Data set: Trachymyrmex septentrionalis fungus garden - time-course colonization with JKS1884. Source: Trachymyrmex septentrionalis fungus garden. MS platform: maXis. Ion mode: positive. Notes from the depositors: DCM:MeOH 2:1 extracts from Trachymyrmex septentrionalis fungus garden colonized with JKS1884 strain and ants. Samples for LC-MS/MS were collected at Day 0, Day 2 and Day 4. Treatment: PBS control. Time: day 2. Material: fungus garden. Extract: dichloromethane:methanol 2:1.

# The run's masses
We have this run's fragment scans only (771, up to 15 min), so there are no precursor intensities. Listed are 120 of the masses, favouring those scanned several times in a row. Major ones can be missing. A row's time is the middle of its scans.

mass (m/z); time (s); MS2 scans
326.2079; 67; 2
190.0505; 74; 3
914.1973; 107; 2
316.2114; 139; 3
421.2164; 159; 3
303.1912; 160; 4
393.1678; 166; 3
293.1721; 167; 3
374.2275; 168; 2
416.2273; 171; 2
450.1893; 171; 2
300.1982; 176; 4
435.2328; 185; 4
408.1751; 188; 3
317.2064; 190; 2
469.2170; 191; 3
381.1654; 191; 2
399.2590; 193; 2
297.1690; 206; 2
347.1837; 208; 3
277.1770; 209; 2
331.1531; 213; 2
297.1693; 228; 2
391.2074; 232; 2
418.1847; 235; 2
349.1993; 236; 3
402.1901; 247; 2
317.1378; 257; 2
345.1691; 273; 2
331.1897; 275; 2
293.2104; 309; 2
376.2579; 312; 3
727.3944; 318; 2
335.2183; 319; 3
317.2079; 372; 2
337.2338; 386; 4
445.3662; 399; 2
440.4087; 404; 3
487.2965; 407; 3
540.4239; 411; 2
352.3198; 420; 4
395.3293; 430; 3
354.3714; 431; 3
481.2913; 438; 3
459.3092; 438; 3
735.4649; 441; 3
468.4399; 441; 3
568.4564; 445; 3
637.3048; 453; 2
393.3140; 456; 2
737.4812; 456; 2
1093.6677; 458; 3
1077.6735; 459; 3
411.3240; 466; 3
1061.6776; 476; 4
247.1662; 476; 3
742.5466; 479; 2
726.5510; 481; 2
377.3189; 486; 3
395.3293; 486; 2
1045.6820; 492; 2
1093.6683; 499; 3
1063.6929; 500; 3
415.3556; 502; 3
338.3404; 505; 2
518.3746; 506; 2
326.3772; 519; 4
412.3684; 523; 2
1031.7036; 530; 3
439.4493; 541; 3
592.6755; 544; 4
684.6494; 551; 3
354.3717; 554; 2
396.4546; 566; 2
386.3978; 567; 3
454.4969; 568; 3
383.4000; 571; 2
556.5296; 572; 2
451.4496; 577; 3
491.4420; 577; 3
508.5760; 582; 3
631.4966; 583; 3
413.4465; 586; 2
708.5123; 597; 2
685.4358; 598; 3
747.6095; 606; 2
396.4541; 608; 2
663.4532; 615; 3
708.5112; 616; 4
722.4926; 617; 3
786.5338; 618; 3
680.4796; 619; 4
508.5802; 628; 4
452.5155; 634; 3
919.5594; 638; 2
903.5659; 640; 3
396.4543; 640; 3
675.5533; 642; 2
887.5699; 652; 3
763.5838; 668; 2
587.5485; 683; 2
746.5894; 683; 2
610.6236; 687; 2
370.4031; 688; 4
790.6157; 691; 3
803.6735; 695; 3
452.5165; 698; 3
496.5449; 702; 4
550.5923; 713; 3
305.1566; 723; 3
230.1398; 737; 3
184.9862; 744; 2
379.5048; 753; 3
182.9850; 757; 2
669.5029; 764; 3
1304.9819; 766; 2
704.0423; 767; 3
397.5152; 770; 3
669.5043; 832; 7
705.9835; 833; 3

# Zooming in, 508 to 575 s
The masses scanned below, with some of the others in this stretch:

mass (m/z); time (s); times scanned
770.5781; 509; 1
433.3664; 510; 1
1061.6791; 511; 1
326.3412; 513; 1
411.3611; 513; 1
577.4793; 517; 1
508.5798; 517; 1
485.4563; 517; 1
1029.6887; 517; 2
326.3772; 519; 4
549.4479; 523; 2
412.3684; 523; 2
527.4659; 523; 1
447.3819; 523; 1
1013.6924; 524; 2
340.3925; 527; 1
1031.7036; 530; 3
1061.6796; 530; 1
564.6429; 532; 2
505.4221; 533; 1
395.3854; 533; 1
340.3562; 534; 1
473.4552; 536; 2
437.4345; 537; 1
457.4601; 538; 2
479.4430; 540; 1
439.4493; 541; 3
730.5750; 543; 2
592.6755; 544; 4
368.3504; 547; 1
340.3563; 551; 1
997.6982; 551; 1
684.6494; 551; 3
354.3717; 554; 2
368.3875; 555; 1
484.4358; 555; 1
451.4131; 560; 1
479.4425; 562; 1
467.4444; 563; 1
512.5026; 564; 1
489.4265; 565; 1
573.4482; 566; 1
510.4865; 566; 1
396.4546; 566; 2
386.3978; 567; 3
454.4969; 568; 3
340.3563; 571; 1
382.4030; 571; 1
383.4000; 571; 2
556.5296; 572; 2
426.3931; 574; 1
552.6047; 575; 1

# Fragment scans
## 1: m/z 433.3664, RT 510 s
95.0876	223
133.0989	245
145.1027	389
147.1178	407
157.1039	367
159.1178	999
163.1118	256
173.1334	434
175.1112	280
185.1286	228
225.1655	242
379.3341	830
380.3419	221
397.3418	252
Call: The ion is C28H49O3+.

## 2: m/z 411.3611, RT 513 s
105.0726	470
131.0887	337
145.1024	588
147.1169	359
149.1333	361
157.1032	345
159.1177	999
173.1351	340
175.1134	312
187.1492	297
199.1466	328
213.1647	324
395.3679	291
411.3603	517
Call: By mass alone: 159.1177 C12H15+, 149.1333 C11H17+, 147.1169 C11H15+, 145.1024 C11H13+.

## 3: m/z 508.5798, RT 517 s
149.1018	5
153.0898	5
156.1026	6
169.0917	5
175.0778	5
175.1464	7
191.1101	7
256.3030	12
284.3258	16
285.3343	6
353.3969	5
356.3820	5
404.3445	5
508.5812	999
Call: Ion formula probably C35H74N+.

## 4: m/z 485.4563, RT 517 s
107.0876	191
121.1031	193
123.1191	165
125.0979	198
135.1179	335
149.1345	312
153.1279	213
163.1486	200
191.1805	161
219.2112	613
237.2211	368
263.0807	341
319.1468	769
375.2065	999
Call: Likely formula C30H60O4 ([M+H]+, ion C30H61O4+). Some main peaks are unassigned, so the spectrum may be mixed.

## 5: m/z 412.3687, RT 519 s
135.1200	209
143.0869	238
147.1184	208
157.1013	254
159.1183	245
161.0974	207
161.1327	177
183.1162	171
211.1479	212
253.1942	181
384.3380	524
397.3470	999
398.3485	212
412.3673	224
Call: By mass alone: 161.1327 C12H17+, 159.1183 C12H15+, 157.1013 C12H13+, 147.1184 C11H15+, 143.0869 C11H11+. Candidate ion formulas, none certain: C27H46N3+ 0.12.

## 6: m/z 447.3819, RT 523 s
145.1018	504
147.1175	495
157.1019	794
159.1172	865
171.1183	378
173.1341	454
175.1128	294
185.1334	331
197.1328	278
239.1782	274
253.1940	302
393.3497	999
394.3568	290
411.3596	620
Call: Likely formula C29H50O3 ([M+H]+, ion C29H51O3+). Class: Steroids and steroid derivatives.
Assigned peaks: 145.1018 C11H13+ | 147.1175 C11H15+ | 157.1019 C12H13+ | 159.1172 C12H15+ | 171.1183 C13H15+ | 173.1341 C13H17+ | 175.1128 C12H15O+ | 185.1334 C14H17+ | 197.1328 C15H17+

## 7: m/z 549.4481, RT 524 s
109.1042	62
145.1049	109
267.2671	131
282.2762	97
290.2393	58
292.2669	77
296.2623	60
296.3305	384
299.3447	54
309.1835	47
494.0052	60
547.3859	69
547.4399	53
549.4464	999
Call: No annotation.

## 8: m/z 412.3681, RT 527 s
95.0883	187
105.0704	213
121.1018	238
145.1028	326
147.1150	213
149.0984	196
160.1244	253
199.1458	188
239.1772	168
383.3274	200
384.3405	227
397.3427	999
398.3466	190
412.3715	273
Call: Ion formula probably C27H46N3+.

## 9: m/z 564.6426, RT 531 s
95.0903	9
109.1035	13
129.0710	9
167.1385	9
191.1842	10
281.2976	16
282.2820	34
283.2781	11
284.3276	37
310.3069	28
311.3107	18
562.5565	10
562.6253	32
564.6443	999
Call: Ion formula probably C39H82N+.

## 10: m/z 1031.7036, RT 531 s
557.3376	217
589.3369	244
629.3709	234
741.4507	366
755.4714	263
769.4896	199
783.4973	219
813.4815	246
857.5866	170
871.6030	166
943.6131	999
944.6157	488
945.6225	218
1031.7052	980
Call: Ion formula probably C61H101NaO9P+. Another ion of the same compound would help confirm this.

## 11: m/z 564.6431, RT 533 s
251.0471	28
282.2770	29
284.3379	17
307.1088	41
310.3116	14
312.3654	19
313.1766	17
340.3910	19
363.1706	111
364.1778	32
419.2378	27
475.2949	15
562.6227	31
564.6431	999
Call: Ion formula probably C39H82N+.

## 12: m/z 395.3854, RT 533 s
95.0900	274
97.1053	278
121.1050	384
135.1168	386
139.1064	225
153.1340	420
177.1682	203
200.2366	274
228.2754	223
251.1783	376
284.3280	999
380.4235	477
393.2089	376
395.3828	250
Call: No annotation.

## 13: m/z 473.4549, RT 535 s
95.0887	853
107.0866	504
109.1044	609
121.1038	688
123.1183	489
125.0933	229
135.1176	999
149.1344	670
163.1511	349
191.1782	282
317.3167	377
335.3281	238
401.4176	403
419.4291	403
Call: Likely formula C29H60O4 ([M+H]+, ion C29H61O4+). Some main peaks are unassigned, so the spectrum may be mixed.

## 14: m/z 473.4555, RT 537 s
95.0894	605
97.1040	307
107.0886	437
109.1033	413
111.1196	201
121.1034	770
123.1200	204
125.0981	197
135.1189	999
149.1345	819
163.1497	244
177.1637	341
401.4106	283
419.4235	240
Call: Likely formula C29H60O4 ([M+H]+, ion C29H61O4+). Some main peaks are unassigned, so the spectrum may be mixed.

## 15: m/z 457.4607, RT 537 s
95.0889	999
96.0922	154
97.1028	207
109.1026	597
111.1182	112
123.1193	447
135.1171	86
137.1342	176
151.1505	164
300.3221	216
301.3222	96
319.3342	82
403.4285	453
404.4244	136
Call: Ion formula probably C29H61O3+. Another ion of the same compound would help confirm this. Some main peaks are unassigned, so the spectrum may be mixed.

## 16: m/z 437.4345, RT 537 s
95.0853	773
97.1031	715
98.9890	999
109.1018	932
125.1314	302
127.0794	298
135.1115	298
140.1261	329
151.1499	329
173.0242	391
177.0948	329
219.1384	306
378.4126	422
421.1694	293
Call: By mass alone: 151.1499 C11H19+, 109.1018 C8H13+, 95.0853 C7H11+.

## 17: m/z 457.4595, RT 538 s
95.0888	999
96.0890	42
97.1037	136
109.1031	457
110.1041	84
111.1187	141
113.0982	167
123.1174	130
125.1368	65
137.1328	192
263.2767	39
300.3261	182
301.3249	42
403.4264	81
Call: Likely formula C29H60O3 ([M+H]+, ion C29H61O3+). Some main peaks are unassigned, so the spectrum may be mixed.

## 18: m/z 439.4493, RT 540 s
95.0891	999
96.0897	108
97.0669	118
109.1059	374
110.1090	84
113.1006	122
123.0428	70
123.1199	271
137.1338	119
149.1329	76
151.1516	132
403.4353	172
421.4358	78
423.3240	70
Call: Elutes with scan 17, and together they fit one molecule, C29H60O3, as [M+H]+ there and [M+H-H2O]+ here. That would make the ion C29H59O2+.

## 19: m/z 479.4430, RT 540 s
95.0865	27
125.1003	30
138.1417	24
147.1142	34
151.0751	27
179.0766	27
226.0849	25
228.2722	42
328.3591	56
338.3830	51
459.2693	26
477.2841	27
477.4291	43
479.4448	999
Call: Comes out with scan 17, and the two masses fit one molecule, C29H60O3, as [M+H]+ there and [M+Na]+ here. The ion is then C29H60NaO3+.

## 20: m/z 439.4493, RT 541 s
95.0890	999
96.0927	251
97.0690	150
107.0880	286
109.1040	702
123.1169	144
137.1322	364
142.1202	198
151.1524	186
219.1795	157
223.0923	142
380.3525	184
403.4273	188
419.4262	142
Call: Comes out with scan 17, and the two masses fit one molecule, C29H60O3, as [M+H]+ there and [M+H-H2O]+ here. So this ion is probably C29H59O2+.

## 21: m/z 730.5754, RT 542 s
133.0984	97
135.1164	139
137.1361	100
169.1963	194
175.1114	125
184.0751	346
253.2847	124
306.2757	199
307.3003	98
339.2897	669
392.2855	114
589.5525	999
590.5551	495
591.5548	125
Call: Ion formula probably C41H81NO7P+. Class: Glycerophospholipids.
Assigned peaks: 135.1164 C10H15+ | 169.1963 C12H25+ | 184.0751 C5H15NO4P+ | 307.3003 C21H39O+ | 339.2897 C21H39O3+

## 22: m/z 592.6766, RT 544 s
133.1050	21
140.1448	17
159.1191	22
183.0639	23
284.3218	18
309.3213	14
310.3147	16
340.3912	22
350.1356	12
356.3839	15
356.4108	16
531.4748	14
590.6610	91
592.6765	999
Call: The ion is C41H86N+. A better scan would help confirm this.

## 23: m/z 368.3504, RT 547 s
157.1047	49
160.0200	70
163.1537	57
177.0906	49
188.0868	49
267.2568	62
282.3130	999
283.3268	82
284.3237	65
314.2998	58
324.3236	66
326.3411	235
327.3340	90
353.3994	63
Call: Ion formula probably C23H46NO2+.

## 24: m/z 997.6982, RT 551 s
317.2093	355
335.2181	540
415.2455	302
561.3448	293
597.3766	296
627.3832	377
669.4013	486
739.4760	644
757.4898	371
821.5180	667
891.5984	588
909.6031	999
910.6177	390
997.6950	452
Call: Ion formula probably C61H99NaO7P+. Another ion of the same compound would help confirm this.

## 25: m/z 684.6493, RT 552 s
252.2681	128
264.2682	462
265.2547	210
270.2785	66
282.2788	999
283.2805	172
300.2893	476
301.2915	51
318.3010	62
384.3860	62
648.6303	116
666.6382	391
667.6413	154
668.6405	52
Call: A weak lead: Cer 42:0;O4, C42H85NO5, [M+H]+.
Assigned peaks: 264.2682 C18H34N+ | 265.2547 C18H33O+ | 282.2788 C18H36NO+ | 300.2893 C18H38NO2+ | 318.3010 C18H40NO3+ | 384.3860 C24H50NO2+ | 648.6303 C42H82NO3+

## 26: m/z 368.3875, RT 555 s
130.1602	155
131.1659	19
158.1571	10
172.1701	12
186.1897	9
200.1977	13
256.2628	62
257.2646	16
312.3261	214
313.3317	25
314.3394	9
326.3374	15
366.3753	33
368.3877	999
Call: Neutral losses: C4H8 to 312.3261. Candidate ion formulas, none certain: C24H50NO+ 0.66. Top candidate: [M+H]+ of C24H49NO. If C24H50NO+: assigned product ions: 312.3261 C20H42NO+, 172.1701 C10H22NO+, 130.1602 C8H20N+.

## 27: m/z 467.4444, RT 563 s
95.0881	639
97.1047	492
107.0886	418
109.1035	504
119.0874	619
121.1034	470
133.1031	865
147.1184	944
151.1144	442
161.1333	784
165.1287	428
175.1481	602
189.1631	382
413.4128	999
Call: Likely formula C30H58O3 ([M+H]+, ion C30H59O3+). Some main peaks are unassigned, so the spectrum may be mixed.

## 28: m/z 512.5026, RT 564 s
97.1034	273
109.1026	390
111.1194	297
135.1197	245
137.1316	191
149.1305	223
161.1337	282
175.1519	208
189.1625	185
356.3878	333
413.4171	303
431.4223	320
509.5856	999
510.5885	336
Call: The ion is C32H66NO3+. A better scan would help confirm this. Some main peaks are unassigned, so the spectrum may be mixed.

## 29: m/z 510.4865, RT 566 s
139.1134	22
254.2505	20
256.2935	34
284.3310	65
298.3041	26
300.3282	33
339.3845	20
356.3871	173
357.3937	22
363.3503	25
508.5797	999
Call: Ion formula probably C32H64NO3+. Some main peaks are unassigned, so the spectrum may be mixed.

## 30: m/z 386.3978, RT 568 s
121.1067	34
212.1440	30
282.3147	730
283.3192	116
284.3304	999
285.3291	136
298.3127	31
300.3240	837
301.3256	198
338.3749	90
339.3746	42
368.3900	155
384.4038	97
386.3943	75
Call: Ion formula probably C24H52NO2+. Another ion of the same compound would help confirm this.

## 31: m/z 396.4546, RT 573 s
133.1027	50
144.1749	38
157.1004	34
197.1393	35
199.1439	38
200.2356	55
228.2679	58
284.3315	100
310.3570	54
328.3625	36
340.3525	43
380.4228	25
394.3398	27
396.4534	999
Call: By mass alone: 144.1749 C9H22N+, 133.1027 C10H13+.

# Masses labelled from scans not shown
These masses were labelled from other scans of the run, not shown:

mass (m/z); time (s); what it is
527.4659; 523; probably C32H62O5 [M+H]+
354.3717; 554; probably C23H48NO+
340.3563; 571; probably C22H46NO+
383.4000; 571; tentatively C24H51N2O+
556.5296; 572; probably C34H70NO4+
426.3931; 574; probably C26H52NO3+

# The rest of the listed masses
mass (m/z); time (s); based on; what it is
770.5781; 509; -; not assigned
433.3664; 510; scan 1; probably C28H49O3+
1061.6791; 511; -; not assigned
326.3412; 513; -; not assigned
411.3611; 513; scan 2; not assigned
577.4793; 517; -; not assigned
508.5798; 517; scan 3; tentatively C35H74N+
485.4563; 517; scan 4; probably C30H60O4 [M+H]+ (the spectrum may be mixed)
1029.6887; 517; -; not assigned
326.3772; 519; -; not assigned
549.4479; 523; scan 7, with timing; probably [M+Na]+ of the molecule that gives 527.4659 (C32H62O5)
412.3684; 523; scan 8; tentatively C27H46N3+
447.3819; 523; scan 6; probably C29H50O3 [M+H]+
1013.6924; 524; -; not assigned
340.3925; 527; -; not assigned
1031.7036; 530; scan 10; tentatively C61H101NaO9P+
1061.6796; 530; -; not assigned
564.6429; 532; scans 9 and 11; tentatively C39H82N+
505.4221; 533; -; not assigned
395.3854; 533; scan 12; not assigned
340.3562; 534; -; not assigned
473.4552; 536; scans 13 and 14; probably C29H60O4 [M+H]+ (the spectrum may be mixed)
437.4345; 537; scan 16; not assigned
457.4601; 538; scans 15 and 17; probably C29H60O3 [M+H]+ (the spectrum may be mixed)
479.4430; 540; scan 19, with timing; probably [M+Na]+ of the molecule that gives 457.4601 (C29H60O3)
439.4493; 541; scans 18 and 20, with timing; probably [M+H-H2O]+ of the molecule that gives 457.4601 (C29H60O3)
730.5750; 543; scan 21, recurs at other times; tentatively C41H81NO7P+ (perhaps background, or a peak's tail)
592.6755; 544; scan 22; probably C41H86N+
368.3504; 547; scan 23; tentatively C23H46NO2+
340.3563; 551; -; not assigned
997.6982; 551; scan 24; tentatively C61H99NaO7P+
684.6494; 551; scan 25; tentatively Cer 42:0;O4, C42H85NO5 [M+H]+
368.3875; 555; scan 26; not assigned
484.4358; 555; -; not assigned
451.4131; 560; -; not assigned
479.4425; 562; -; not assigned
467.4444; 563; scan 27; probably C30H58O3 [M+H]+ (the spectrum may be mixed)
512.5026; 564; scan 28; probably C32H66NO3+ (the spectrum may be mixed)
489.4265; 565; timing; probably [M+Na]+ of the molecule that gives 467.4444 (C30H58O3)
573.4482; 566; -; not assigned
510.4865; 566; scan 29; tentatively C32H64NO3+ (the spectrum may be mixed)
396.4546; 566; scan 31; not assigned
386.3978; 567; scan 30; tentatively C24H52NO2+
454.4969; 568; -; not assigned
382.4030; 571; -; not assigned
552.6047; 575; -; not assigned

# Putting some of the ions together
- At 523 s, 2 masses probably come from one molecule, C32H62O5: 527.4659 [M+H]+ and 549.4479 [M+Na]+.
- At 538 s, 3 masses probably come from one molecule, C29H60O3: 457.4601 [M+H]+, 479.4430 [M+Na]+ and 439.4493 [M+H-H2O]+.
- At 563 s, 2 masses probably come from one molecule, C30H58O3: 467.4444 [M+H]+ and 489.4265 [M+Na]+.